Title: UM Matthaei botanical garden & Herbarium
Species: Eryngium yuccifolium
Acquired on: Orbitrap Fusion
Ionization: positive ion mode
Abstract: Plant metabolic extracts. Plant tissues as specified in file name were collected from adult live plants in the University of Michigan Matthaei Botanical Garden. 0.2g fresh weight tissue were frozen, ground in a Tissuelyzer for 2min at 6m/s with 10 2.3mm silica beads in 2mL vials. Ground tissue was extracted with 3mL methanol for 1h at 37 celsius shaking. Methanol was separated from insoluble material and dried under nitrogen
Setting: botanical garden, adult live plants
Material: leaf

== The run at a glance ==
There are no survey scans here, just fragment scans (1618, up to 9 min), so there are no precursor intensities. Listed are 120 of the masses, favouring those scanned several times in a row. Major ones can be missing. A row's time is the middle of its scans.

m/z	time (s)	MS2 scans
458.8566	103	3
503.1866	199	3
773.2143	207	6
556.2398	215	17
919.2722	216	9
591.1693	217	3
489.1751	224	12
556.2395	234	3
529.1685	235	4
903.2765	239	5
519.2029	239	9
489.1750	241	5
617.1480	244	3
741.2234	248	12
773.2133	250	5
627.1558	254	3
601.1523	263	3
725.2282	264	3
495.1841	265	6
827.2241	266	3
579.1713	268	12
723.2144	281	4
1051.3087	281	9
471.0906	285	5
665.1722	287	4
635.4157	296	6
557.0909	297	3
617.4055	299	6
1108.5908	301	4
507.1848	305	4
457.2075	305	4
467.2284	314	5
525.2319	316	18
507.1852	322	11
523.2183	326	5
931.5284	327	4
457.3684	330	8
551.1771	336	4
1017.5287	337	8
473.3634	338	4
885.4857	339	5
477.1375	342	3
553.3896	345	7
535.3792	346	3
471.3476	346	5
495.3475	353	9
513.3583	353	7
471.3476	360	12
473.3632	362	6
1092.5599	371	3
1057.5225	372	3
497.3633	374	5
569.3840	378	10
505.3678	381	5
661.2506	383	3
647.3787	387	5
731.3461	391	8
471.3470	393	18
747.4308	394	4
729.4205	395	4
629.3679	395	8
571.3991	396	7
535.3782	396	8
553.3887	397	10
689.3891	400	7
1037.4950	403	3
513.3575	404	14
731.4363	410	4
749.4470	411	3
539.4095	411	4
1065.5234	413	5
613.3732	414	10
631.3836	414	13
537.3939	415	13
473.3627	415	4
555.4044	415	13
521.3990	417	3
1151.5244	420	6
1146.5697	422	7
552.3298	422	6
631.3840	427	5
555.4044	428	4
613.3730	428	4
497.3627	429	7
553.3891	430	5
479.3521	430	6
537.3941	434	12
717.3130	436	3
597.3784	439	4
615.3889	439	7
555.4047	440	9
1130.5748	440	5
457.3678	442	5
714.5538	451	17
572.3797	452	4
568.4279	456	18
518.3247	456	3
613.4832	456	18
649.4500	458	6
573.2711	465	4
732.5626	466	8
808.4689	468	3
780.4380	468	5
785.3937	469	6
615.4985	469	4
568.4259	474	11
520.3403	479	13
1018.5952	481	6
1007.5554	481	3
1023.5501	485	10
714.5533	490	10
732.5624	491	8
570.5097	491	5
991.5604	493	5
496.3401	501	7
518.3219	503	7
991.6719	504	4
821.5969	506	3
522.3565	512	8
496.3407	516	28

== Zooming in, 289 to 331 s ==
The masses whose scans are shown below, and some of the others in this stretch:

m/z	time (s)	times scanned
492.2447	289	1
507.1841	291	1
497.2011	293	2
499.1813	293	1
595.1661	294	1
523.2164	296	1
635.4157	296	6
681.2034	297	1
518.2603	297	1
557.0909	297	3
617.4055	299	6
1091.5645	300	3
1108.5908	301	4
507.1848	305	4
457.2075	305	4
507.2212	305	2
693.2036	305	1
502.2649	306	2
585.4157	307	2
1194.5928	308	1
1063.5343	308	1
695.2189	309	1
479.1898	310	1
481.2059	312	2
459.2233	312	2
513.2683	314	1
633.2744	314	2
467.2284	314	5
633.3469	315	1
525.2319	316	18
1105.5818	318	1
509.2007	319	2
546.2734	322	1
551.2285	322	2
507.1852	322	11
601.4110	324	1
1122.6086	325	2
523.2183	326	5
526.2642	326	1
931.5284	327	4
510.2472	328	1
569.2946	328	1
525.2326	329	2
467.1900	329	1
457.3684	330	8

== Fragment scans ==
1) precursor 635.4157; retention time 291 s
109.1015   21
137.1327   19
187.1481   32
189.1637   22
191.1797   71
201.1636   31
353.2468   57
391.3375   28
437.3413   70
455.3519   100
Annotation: Likely formula C36H58O9 ([M+H]+, ion C36H59O9+). Confidence 0.90.
Fragment ions: 109.1015 C8H13+; 137.1327 C10H17+; 187.1481 C14H19+; 189.1637 C14H21+; 191.1797 C14H23+; 201.1636 C15H21+; 391.3375 C29H43+; 437.3413 C30H45O2+ (loss of C6H14O7); 455.3519 C30H47O3+ (loss of C6H12O6)

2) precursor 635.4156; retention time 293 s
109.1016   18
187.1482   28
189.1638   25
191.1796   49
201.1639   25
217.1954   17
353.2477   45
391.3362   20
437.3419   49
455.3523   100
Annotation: Likely formula C36H58O9 ([M+H]+, ion C36H59O9+). Confidence 0.91.
Fragment ions: 109.1016 C8H13+; 187.1482 C14H19+; 189.1638 C14H21+; 191.1796 C14H23+; 201.1639 C15H21+; 217.1954 C16H25+; 353.2477 C24H33O2+; 391.3362 C29H43+; 437.3419 C30H45O2+ (loss of C6H14O7); 455.3523 C30H47O3+ (loss of C6H12O6)

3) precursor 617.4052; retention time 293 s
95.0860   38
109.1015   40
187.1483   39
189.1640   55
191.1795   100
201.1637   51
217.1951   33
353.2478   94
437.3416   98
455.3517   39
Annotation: Comes out with scan 1, and together they fit one molecule, C36H58O9, as [M+H]+ there and [M+H-H2O]+ here. The ion is then C36H57O8+.
Fragment ions: 95.0860 C7H11+; 109.1015 C8H13+; 187.1483 C14H19+; 189.1640 C14H21+; 191.1795 C14H23+; 201.1637 C15H21+; 217.1951 C16H25+; 353.2478 C24H33O2+; 437.3416 C30H45O2+ (loss of C6H12O6); 455.3517 C30H47O3+ (loss of C6H10O5)

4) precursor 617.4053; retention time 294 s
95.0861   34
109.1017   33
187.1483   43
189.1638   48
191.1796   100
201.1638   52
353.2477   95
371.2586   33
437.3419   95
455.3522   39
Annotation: Comes out with scan 1, and the two masses fit one molecule, C36H58O9, as [M+H]+ there and [M+H-H2O]+ here. That would make the ion C36H57O8+.
Fragment ions: 95.0861 C7H11+; 109.1017 C8H13+; 187.1483 C14H19+; 189.1638 C14H21+; 191.1796 C14H23+; 201.1638 C15H21+; 353.2477 C24H33O2+; 371.2586 C24H35O3+; 437.3419 C30H45O2+ (loss of C6H12O6); 455.3522 C30H47O3+ (loss of C6H10O5)

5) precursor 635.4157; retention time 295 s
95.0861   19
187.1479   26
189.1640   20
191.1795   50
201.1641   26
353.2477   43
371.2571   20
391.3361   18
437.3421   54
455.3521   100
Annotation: Likely formula C36H58O9 ([M+H]+, ion C36H59O9+). Confidence 0.91.
Fragment ions: 95.0861 C7H11+; 187.1479 C14H19+; 189.1640 C14H21+; 191.1795 C14H23+; 201.1641 C15H21+; 353.2477 C24H33O2+; 391.3361 C29H43+; 437.3421 C30H45O2+ (loss of C6H14O7); 455.3521 C30H47O3+ (loss of C6H12O6)

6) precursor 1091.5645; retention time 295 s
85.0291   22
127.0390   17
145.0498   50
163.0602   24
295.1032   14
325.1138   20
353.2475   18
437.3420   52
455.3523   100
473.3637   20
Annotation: Tentatively CC1(C)CCC2(C(=O)OC3OC(COC4OC(CO)C(O)C(O)C4O)C(O)C(O)C3O)CCC3(C)C(=CCC4C5(C)CCC(OC6OC(CO)C(O)C(OC7OCC(O)C(O)C7O)C6O)C(C)(CO)C5CCC43C)C2C1 or a related isomer (C53H86O23, [M+H]+). Confidence 0.52.
Fragment ions: 85.0291 C4H5O2+; 127.0390 C6H7O3+; 145.0498 C6H9O4+; 163.0602 C6H11O5+; 295.1032 C11H19O9+; 325.1138 C12H21O10+; 353.2475 C24H33O2+; 437.3420 C30H45O2+; 455.3523 C30H47O3+; 473.3637 C30H49O4+

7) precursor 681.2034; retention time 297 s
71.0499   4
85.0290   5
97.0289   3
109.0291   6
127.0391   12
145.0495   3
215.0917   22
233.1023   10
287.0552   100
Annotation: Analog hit: kaempferol-3-O-hexoxyl-hexoside | O=c1c(OC2OC(COC3OC(CO)C(O)C(O)C3O)C(O)C(O)C2O)c(-c2ccc(O)cc2)oc2cc(O)cc(O)c12 | [M+H]+ | delta +70.0419 | +C4H6O. Formula C31H36O17, [M+H]+.
Fragment ions: 85.0290 C4H5O2+; 97.0289 C5H5O2+; 109.0291 C6H5O2+; 127.0391 C6H7O3+; 145.0495 C6H9O4+; 215.0917 C10H15O5+; 233.1023 C10H17O6+; 287.0552 C15H11O6+

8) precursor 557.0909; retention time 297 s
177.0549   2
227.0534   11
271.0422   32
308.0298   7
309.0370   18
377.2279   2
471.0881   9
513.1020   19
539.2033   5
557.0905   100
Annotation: Likely formula C24H22O14 ([M+Na]+, ion C24H22NaO14+). Confidence 0.97.
Possible structures for C24H22O14 [M+Na]+ (probability): UNII-Y21Y84KXUM, O=C(O)CC(=O)OCC1OC(Oc2c(-c3ccc(O)cc3)oc3cc(O)cc(O)c3c2=O)C(O)C(O)C1O 0.49; O=C(O)CC(=O)OC1C(O)C(CO)OC(Oc2c(-c3ccc(O)cc3)oc3cc(O)cc(O)c3c2=O)C1O 0.13; O=C(O)CC(=O)OC1C(CO)OC(Oc2c(-c3ccc(O)cc3)oc3cc(O)cc(O)c3c2=O)C(O)C1O 0.11; not listed 0.27
Fragment ions: 177.0549 C10H9O3+; 227.0534 C8H12NaO6+; 308.0298 C15H9NaO6+•; 309.0370 C15H10NaO6+; 513.1020 C23H22NaO12+ (loss of CO2); 557.0905 precursor

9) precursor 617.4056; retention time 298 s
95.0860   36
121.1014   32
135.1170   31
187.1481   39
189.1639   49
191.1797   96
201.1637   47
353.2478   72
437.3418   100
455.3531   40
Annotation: Elutes with scan 1, and the two masses fit one molecule, C36H58O9, as [M+H]+ there and [M+H-H2O]+ here. That would make the ion C36H57O8+.
Fragment ions: 95.0860 C7H11+; 121.1014 C9H13+; 135.1170 C10H15+; 187.1481 C14H19+; 189.1639 C14H21+; 191.1797 C14H23+; 201.1637 C15H21+; 353.2478 C24H33O2+; 437.3418 C30H45O2+ (loss of C6H12O6); 455.3531 C30H47O3+ (loss of C6H10O5)

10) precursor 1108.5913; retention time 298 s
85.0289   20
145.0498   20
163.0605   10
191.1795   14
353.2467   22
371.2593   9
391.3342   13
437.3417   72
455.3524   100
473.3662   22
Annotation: Elutes with scan 6, and the two masses fit one molecule, C53H86O23, as [M+H]+ there and [M+NH4]+ here. The ion is then C53H90NO23+.
Fragment ions: 85.0289 C4H5O2+; 145.0498 C6H9O4+; 163.0605 C6H11O5+; 191.1795 C14H23+; 371.2593 C24H35O3+; 437.3417 C30H45O2+; 455.3524 C30H47O3+; 473.3662 C33H47NO+•

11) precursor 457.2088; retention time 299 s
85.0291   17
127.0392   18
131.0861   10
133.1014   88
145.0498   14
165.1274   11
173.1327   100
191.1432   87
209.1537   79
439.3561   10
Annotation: The ion is C22H33O10+. Confidence 1.00.
Fragment ions: 85.0291 C4H5O2+; 127.0392 C6H7O3+; 131.0861 C10H11+; 133.1014 C10H13+; 145.0498 C6H9O4+; 165.1274 C11H17O+; 173.1327 C13H17+; 191.1432 C13H19O+; 209.1537 C13H21O2+

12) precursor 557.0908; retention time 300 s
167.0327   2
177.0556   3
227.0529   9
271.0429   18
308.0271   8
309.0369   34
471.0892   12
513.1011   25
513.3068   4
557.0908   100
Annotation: Likely formula C24H22O14 ([M+Na]+, ion C24H22NaO14+). Confidence 0.99. Class: Flavonoids.
Possible structures for C24H22O14 [M+Na]+ (probability): UNII-Y21Y84KXUM, O=C(O)CC(=O)OCC1OC(Oc2c(-c3ccc(O)cc3)oc3cc(O)cc(O)c3c2=O)C(O)C(O)C1O 0.49; O=C(O)CC(=O)OC1C(O)C(CO)OC(Oc2c(-c3ccc(O)cc3)oc3cc(O)cc(O)c3c2=O)C1O 0.13; O=C(O)CC(=O)OC1C(CO)OC(Oc2c(-c3ccc(O)cc3)oc3cc(O)cc(O)c3c2=O)C(O)C1O 0.11; not listed 0.27
Fragment ions: 167.0327 C6H8NaO4+; 177.0556 C10H9O3+; 227.0529 C8H12NaO6+; 271.0429 C9H12NaO8+; 309.0369 C15H10NaO6+; 513.1011 C23H22NaO12+ (loss of CO2); 557.0908 precursor

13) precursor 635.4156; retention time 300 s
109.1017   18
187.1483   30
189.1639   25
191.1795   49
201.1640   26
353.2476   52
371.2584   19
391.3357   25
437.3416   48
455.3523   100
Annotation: Likely formula C36H58O9 ([M+H]+, ion C36H59O9+). Confidence 0.91.
Fragment ions: 109.1017 C8H13+; 187.1483 C14H19+; 189.1639 C14H21+; 191.1795 C14H23+; 201.1640 C15H21+; 353.2476 C24H33O2+; 371.2584 C24H35O3+; 391.3357 C29H43+; 437.3416 C30H45O2+ (loss of C6H14O7); 455.3523 C30H47O3+ (loss of C6H12O6)

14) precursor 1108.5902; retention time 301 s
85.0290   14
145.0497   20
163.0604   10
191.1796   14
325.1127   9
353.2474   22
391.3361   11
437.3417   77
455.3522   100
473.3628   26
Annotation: Appears at about the same time as scan 6, and the two masses fit one molecule, C53H86O23, as [M+H]+ there and [M+NH4]+ here. Tentatively CC1(C)CCC2(C(=O)OC3OC(COC4OC(CO)C(O)C(O)C4O)C(O)C(O)C3O)CCC3(C)C(=CCC4C5(C)CCC(OC6OC(CO)C(O)C(OC7OCC(O)C(O)C7O)C6O)C(C)(CO)C5CCC43C)C2C1 or a related isomer (C53H86O23, [M+NH4]+). Confidence 0.50. Class: Prenol lipids.
Fragment ions: 85.0290 C4H5O2+; 145.0497 C6H9O4+; 163.0604 C6H11O5+; 191.1796 C14H23+; 325.1127 C12H21O10+; 353.2474 C24H33O2+; 391.3361 C29H43+; 437.3417 C30H45O2+; 455.3522 C30H47O3+; 473.3628 C30H49O4+

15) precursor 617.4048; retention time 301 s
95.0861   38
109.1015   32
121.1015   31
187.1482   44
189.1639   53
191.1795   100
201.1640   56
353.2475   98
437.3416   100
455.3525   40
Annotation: Appears at about the same time as scan 1, and the two masses fit one molecule, C36H58O9, as [M+H]+ there and [M+H-H2O]+ here. So this ion is probably C36H57O8+.
Fragment ions: 95.0861 C7H11+; 109.1015 C8H13+; 121.1015 C9H13+; 187.1482 C14H19+; 189.1639 C14H21+; 191.1795 C14H23+; 201.1640 C15H21+; 353.2475 C24H33O2+; 437.3416 C30H45O2+ (loss of C6H12O6); 455.3525 C30H47O3+ (loss of C6H10O5)

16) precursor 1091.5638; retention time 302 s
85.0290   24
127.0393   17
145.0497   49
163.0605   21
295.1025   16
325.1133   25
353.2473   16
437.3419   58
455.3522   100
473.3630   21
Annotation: Tentatively CC1(C)CCC2(C(=O)OC3OC(COC4OC(CO)C(O)C(O)C4O)C(O)C(O)C3O)CCC3(C)C(=CCC4C5(C)CCC(OC6OC(CO)C(O)C(OC7OCC(O)C(O)C7O)C6O)C(C)(CO)C5CCC43C)C2C1 or a related isomer (C53H86O23, [M+H]+). Confidence 0.52.
Fragment ions: 85.0290 C4H5O2+; 127.0393 C6H7O3+; 145.0497 C6H9O4+; 163.0605 C6H11O5+; 295.1025 C11H19O9+; 325.1133 C12H21O10+; 353.2473 C24H33O2+; 437.3419 C30H45O2+; 455.3522 C30H47O3+; 473.3630 C30H49O4+

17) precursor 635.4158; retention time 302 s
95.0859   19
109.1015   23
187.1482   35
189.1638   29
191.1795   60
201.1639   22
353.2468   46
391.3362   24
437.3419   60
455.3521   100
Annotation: Likely formula C36H58O9 ([M+H]+, ion C36H59O9+). Confidence 0.91.
Fragment ions: 95.0859 C7H11+; 109.1015 C8H13+; 187.1482 C14H19+; 189.1638 C14H21+; 191.1795 C14H23+; 201.1639 C15H21+; 391.3362 C29H43+; 437.3419 C30H45O2+ (loss of C6H14O7); 455.3521 C30H47O3+ (loss of C6H12O6)

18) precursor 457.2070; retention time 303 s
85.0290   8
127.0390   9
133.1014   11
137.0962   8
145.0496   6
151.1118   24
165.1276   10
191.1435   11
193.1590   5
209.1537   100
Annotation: Tentative composition C22H33O10+. This ion alone may not settle the call. Confidence 0.73.
Fragment ions: 85.0290 C4H5O2+; 127.0390 C6H7O3+; 133.1014 C10H13+; 137.0962 C9H13O+; 145.0496 C6H9O4+; 151.1118 C10H15O+; 165.1276 C11H17O+; 191.1435 C13H19O+; 193.1590 C13H21O+; 209.1537 C13H21O2+

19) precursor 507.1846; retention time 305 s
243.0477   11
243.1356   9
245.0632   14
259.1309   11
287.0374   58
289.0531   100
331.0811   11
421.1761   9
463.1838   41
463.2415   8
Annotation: Tentative composition C23H32NaO11+. Confidence 0.81.
Fragment ions: 243.0477 C8H12NaO7+; 243.1356 C14H20NaO2+; 245.0632 C8H14NaO7+; 259.1309 C14H20NaO3+; 287.0374 C9H12NaO9+; 289.0531 C9H14NaO9+; 331.0811 C15H16NaO7+ (loss of C8H16O4)

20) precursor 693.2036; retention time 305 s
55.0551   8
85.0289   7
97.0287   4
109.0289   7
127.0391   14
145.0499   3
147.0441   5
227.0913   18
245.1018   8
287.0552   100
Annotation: The ion is C32H37O17+. Confidence 0.96. Class: Flavonoids.
Fragment ions: 55.0551 C4H7+; 85.0289 C4H5O2+; 97.0287 C5H5O2+; 109.0289 C6H5O2+; 127.0391 C6H7O3+; 147.0441 C9H7O2+; 227.0913 C11H15O5+; 245.1018 C11H17O6+; 287.0552 C15H11O6+

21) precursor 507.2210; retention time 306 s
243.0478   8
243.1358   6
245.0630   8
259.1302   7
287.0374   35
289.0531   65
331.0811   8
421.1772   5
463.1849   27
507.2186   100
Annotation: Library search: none. Formula: undetermined.

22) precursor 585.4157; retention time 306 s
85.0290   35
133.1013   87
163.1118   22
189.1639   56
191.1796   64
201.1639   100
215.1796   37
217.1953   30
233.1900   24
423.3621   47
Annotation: Tentative composition C36H57O6+. A better scan would help confirm this. Confidence 0.87.
Possible structures for C36H56O6 [M+H]+ (probability): CC(=O)OC1C(OC(C)=O)C2(C)CCC3(C)C(=CCC4C5(C)CCC(OC(C)=O)C(C)(C)C5CCC43C)C2CC1(C)C 0.11; C=C(C)C1CCC2(C(=O)O)CCC3(C)C(CCC4C5(C)CCC(OC(=O)CC(C)(C)OC=O)C(C)(C)C5CCC43C)C12 0.06; CC1=C(O)C(=O)CC(OC2CC(C)(C)CC3C4=CCC5C6(C)CCC(O)C(C)(CO)C6CCC5(C)C4(C)CCC23C)O1 0.06; CC(=O)OCC1(C)CCC2(COC(C)=O)CCC3(C)C(=CCC4C5(C)CCC(OC(C)=O)C(C)(C)C5CCC43C)C2C1 0.04; C=C(C)C1CCC2(C(=O)OCOC(C)=O)CCC3(C)C(CCC4C5(C)CCC(OC(=O)CC)C(C)(C)C5CCC43C)C12 0.04; not listed 0.69
Fragment ions: 85.0290 C4H5O2+; 133.1013 C10H13+; 163.1118 C11H15O+; 189.1639 C14H21+; 191.1796 C14H23+; 201.1639 C15H21+; 215.1796 C16H23+; 217.1953 C16H25+; 233.1900 C16H25O+; 423.3621 C30H47O+ (loss of C6H10O5)

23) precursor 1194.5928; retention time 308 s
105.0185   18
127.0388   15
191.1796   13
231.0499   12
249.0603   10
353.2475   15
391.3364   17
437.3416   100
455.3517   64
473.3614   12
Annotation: Tentative composition C56H92NO26+. Confidence 0.60.
Fragment ions: 105.0185 C3H5O4+; 127.0388 C6H7O3+; 191.1796 C14H23+; 231.0499 C9H11O7+; 353.2475 C24H33O2+; 391.3364 C29H43+; 437.3416 C30H45O2+; 455.3517 C30H47O3+

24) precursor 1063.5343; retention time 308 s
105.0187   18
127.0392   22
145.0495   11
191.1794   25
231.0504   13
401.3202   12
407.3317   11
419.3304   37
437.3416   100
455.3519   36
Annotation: Likely formula C51H82O23 ([M+H]+, ion C51H83O23+). Confidence 0.95.
Fragment ions: 105.0187 C3H5O4+; 127.0392 C6H7O3+; 145.0495 C6H9O4+; 191.1794 C14H23+; 231.0504 C9H11O7+; 401.3202 C30H41+; 407.3317 C29H43O+; 437.3416 C30H45O2+; 455.3519 C30H47O3+

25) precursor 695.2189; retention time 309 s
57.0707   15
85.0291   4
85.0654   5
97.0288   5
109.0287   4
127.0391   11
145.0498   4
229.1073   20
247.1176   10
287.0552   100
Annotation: The ion is C32H39O17+. Confidence 0.99.
Fragment ions: 57.0707 C4H9+; 85.0291 C4H5O2+; 85.0654 C5H9O+; 97.0288 C5H5O2+; 109.0287 C6H5O2+; 127.0391 C6H7O3+; 145.0498 C6H9O4+; 229.1073 C11H17O5+; 247.1176 C11H19O6+; 287.0552 C15H11O6+

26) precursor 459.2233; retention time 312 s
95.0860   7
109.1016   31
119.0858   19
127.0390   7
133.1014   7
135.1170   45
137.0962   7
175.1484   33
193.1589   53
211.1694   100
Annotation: Tentatively CC1=CC(=O)CC(C)(C)C1CCC(C)OC1OC(COC(=O)CC(=O)O)C(O)C(O)C1O or a related isomer (C22H34O10, [M+H]+). Confidence 0.70.
Fragment ions: 95.0860 C7H11+; 109.1016 C8H13+; 119.0858 C9H11+; 127.0390 C6H7O3+; 133.1014 C10H13+; 135.1170 C10H15+; 137.0962 C9H13O+; 175.1484 C13H19+; 193.1589 C13H21O+; 211.1694 C13H23O2+

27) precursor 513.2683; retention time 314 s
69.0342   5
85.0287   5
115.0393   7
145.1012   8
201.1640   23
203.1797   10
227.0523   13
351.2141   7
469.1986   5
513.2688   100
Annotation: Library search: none. Formula: undetermined. Small ions: 145.1012 C11H13+, 115.0393 C5H7O3+, 85.0287 C4H5O2+, 69.0342 C4H5O+.

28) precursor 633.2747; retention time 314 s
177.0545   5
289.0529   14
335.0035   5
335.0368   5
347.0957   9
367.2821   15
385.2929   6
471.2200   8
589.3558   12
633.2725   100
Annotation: Likely formula C27H46O15 ([M+Na]+, ion C27H46NaO15+). A better scan would help confirm this. Confidence 0.73.
Fragment ions: 177.0545 C10H9O3+; 289.0529 C9H14NaO9+; 347.0957 C12H20NaO10+; 367.2821 C20H40NaO4+; 385.2929 C20H42NaO5+; 471.2200 C21H36NaO10+ (loss of C6H10O5); 633.2725 precursor

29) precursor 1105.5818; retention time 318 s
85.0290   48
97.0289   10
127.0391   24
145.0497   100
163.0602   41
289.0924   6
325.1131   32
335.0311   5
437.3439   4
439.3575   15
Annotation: Tentatively Calenduloside D, CC1(C)CCC2(C(=O)OC3OC(CO)C(O)C(O)C3O)CCC3(C)C(=CCC4C5(C)CCC(OC6OC(CO)C(O)C(OC7OC(CO)C(O)C(O)C7O)C6OC6OC(CO)C(O)C(O)C6O)C(C)(C)C5CCC43C)C2C1 or a related isomer (C54H88O23, [M+H]+). Confidence 0.53.
Possible structures for C54H88O23 [M+H]+ (probability): Calenduloside D, CC1(C)CCC2(C(=O)OC3OC(CO)C(O)C(O)C3O)CCC3(C)C(=CCC4C5(C)CCC(OC6OC(CO)C(O)C(OC7OC(CO)C(O)C(O)C7O)C6OC6OC(CO)C(O)C(O)C6O)C(C)(C)C5CCC43C)C2C1 0.39; CC1(C)CCC2(C(=O)OC3OC(CO)C(O)C(O)C3OC3OC(CO)C(O)C(O)C3O)CCC3(C)C(=CCC4C5(C)CCC(OC6OC(CO)C(O)C(O)C6OC6OC(CO)C(O)C(O)C6O)C(C)(C)C5CCC43C)C2C1 0.09; CC1(C)CCC2(C(=O)OC3OC(CO)C(O)C(O)C3O)CCC3(C)C(=CCC4C5(C)CCC(OC6OC(CO)C(OC7OC(CO)C(O)C(O)C7O)C(O)C6OC6OC(CO)C(O)C(O)C6O)C(C)(C)C5CCC43C)C2C1 0.07; CC1(C)CCC2(C(=O)OC3OC(COC4OC(CO)C(O)C(O)C4O)C(O)C(O)C3O)CCC3(C)C(=CCC4C5(C)CCC(OC6OC(CO)C(O)C(O)C6OC6OC(CO)C(O)C(O)C6O)C(C)(C)C5CCC43C)C2C1 0.03; not listed 0.42
Fragment ions: 85.0290 C4H5O2+; 97.0289 C5H5O2+; 127.0391 C6H7O3+; 145.0497 C6H9O4+; 163.0602 C6H11O5+; 289.0924 C12H17O8+; 325.1131 C12H21O10+; 437.3439 C30H45O2+; 439.3575 C30H47O2+

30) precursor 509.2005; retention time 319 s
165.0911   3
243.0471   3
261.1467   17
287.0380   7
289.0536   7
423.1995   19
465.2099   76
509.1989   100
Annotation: Likely formula C23H34O11 ([M+Na]+, ion C23H34NaO11+). Confidence 0.98.
Fragment ions: 261.1467 C14H22NaO3+; 287.0380 C9H12NaO9+; 289.0536 C9H14NaO9+; 423.1995 C20H32NaO8+ (loss of C3H2O3); 465.2099 C22H34NaO9+ (loss of CO2); 509.1989 precursor

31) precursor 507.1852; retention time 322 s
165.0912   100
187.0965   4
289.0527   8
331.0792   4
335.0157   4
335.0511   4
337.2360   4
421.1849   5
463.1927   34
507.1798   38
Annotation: Likely formula C23H32O11 ([M+Na]+, ion C23H32NaO11+). A better scan would help confirm this. Confidence 0.75.
Fragment ions: 165.0912 C10H13O2+; 187.0965 C9H15O4+; 331.0792 C15H16NaO7+ (loss of C8H16O4); 421.1849 C20H30NaO8+ (loss of C3H2O3); 507.1798 precursor

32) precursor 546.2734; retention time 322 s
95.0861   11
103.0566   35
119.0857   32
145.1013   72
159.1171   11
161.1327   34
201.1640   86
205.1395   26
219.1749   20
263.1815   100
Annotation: Tentative composition C26H44NO9S+. Confidence 0.51.
Fragment ions: 95.0861 C7H11+; 119.0857 C9H11+; 145.1013 C11H13+; 159.1171 C12H15+; 161.1327 C12H17+; 201.1640 C15H21+; 219.1749 C15H23O+

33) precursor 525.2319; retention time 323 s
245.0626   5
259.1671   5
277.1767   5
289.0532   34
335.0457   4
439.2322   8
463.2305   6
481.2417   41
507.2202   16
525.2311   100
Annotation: Likely formula C24H38O11 ([M+Na]+, ion C24H38NaO11+). Confidence 0.90.
Fragment ions: 259.1671 C15H24NaO2+; 289.0532 C9H14NaO9+; 439.2322 C21H36NaO8+ (loss of C3H2O3); 463.2305 C23H36NaO8+ (loss of CH2O3); 481.2417 C23H38NaO9+ (loss of CO2); 507.2202 C24H36NaO10+ (loss of H2O); 525.2311 precursor

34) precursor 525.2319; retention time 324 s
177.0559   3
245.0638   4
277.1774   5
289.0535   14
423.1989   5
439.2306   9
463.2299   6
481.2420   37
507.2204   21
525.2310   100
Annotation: Likely formula C24H38O11 ([M+Na]+, ion C24H38NaO11+). Confidence 0.92.
Fragment ions: 177.0559 C10H9O3+; 245.0638 C8H14NaO7+; 277.1774 C15H26NaO3+; 289.0535 C9H14NaO9+; 423.1989 C20H32NaO8+ (loss of C4H6O3); 439.2306 C21H36NaO8+ (loss of C3H2O3); 463.2299 C23H36NaO8+ (loss of CH2O3); 481.2420 C23H38NaO9+ (loss of CO2); 507.2204 C24H36NaO10+ (loss of H2O); 525.2310 precursor

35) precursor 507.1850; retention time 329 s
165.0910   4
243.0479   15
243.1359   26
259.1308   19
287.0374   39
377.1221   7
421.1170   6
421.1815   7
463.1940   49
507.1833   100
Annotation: Likely formula C23H32O11 ([M+Na]+, ion C23H32NaO11+). Confidence 0.80.
Fragment ions: 165.0910 C10H13O2+; 243.0479 C8H12NaO7+; 243.1359 C14H20NaO2+; 259.1308 C14H20NaO3+; 287.0374 C9H12NaO9+; 377.1221 C17H22NaO8+ (loss of C6H10O3); 463.1940 C22H32NaO9+ (loss of CO2); 507.1833 precursor

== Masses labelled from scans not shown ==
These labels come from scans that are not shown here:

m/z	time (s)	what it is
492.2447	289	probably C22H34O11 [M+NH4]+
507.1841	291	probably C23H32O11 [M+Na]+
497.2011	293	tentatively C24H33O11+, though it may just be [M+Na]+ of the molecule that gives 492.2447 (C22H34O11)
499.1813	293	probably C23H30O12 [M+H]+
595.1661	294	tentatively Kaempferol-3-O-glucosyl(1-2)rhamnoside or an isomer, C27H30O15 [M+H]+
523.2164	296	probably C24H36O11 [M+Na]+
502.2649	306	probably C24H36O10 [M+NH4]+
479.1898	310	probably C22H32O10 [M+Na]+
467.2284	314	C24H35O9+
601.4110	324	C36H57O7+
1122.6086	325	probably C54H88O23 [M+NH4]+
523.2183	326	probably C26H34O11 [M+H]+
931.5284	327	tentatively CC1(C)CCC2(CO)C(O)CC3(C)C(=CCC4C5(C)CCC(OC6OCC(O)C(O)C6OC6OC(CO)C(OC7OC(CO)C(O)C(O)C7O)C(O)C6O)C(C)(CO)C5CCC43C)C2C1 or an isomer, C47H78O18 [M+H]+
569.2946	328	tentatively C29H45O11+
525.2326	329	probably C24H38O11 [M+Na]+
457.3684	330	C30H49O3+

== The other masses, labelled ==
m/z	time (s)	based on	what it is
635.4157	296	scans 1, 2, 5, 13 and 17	probably C36H58O9 [M+H]+
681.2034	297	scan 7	probably C31H36O17 [M+H]+
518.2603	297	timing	probably [M+NH4]+ of the molecule that gives 523.2164 (C24H36O11)
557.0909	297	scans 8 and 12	probably C24H22O14 [M+Na]+
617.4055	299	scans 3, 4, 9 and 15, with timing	probably [M+H-H2O]+ of the molecule that gives 635.4157 (C36H58O9)
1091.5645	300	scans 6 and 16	tentatively CC1(C)CCC2(C(=O)OC3OC(COC4OC(CO)C(O)C(O)C4O)C(O)C(O)C3O)CCC3(C)C(=CCC4C5(C)CCC(OC6OC(CO)C(O)C(OC7OCC(O)C(O)C7O)C6O)C(C)(CO)C5CCC43C)C2C1 or an isomer, C53H86O23 [M+H]+
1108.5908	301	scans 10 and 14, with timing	probably [M+NH4]+ of the molecule that gives 1091.5645 (C53H86O23)
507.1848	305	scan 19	tentatively C23H32NaO11+
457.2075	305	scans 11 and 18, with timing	probably [M+H]+ of the molecule that gives 479.1898 (C22H32O10)
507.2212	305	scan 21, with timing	probably [M+Na]+ of the molecule that gives 502.2649 (C24H36O10)
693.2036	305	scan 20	C32H37O17+
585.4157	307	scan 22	tentatively C36H57O6+
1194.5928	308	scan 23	tentatively C56H92NO26+
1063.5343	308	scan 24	probably C51H82O23 [M+H]+
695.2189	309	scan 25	C32H39O17+
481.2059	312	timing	probably [M+Na]+ of the molecule that gives 459.2233 (C22H34O10)
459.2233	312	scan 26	tentatively CC1=CC(=O)CC(C)(C)C1CCC(C)OC1OC(COC(=O)CC(=O)O)C(O)C(O)C1O or an isomer, C22H34O10 [M+H]+
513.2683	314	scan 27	no label
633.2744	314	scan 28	probably C27H46O15 [M+Na]+
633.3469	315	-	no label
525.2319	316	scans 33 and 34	probably C24H38O11 [M+Na]+
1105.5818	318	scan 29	tentatively Calenduloside D or an isomer, C54H88O23 [M+H]+
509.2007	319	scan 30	probably C23H34O11 [M+Na]+
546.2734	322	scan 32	tentatively C26H44NO9S+
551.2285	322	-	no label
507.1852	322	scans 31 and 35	probably C23H32O11 [M+Na]+
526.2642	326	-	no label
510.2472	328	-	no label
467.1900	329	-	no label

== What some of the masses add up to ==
- At 296 s, 2 masses probably come from one molecule, C24H36O11: 523.2164 [M+Na]+ and 518.2603 [M+NH4]+.
- At 296 s, 2 masses probably come from one molecule, C36H58O9: 635.4157 [M+H]+ and 617.4055 [M+H-H2O]+.
- At 300 s, 2 masses probably come from one molecule, tentatively CC1(C)CCC2(C(=O)OC3OC(COC4OC(CO)C(O)C(O)C4O)C(O)C(O)C3O)CCC3(C)C(=CCC4C5(C)CCC(OC6OC(CO)C(O)C(OC7OCC(O)C(O)C7O)C6O)C(C)(CO)C5CCC43C)C2C1 or an isomer (C53H86O23): 1091.5645 [M+H]+ and 1108.5908 [M+NH4]+.
- At 306 s, 2 masses probably come from one molecule, C24H36O10: 502.2649 [M+NH4]+ and 507.2212 [M+Na]+.
- At 310 s, 2 masses probably come from one molecule, C22H32O10: 479.1898 [M+Na]+ and 457.2075 [M+H]+.
- At 312 s, 2 masses probably come from one molecule, tentatively CC1=CC(=O)CC(C)(C)C1CCC(C)OC1OC(COC(=O)CC(=O)O)C(O)C(O)C1O or an isomer (C22H34O10): 459.2233 [M+H]+ and 481.2059 [M+Na]+.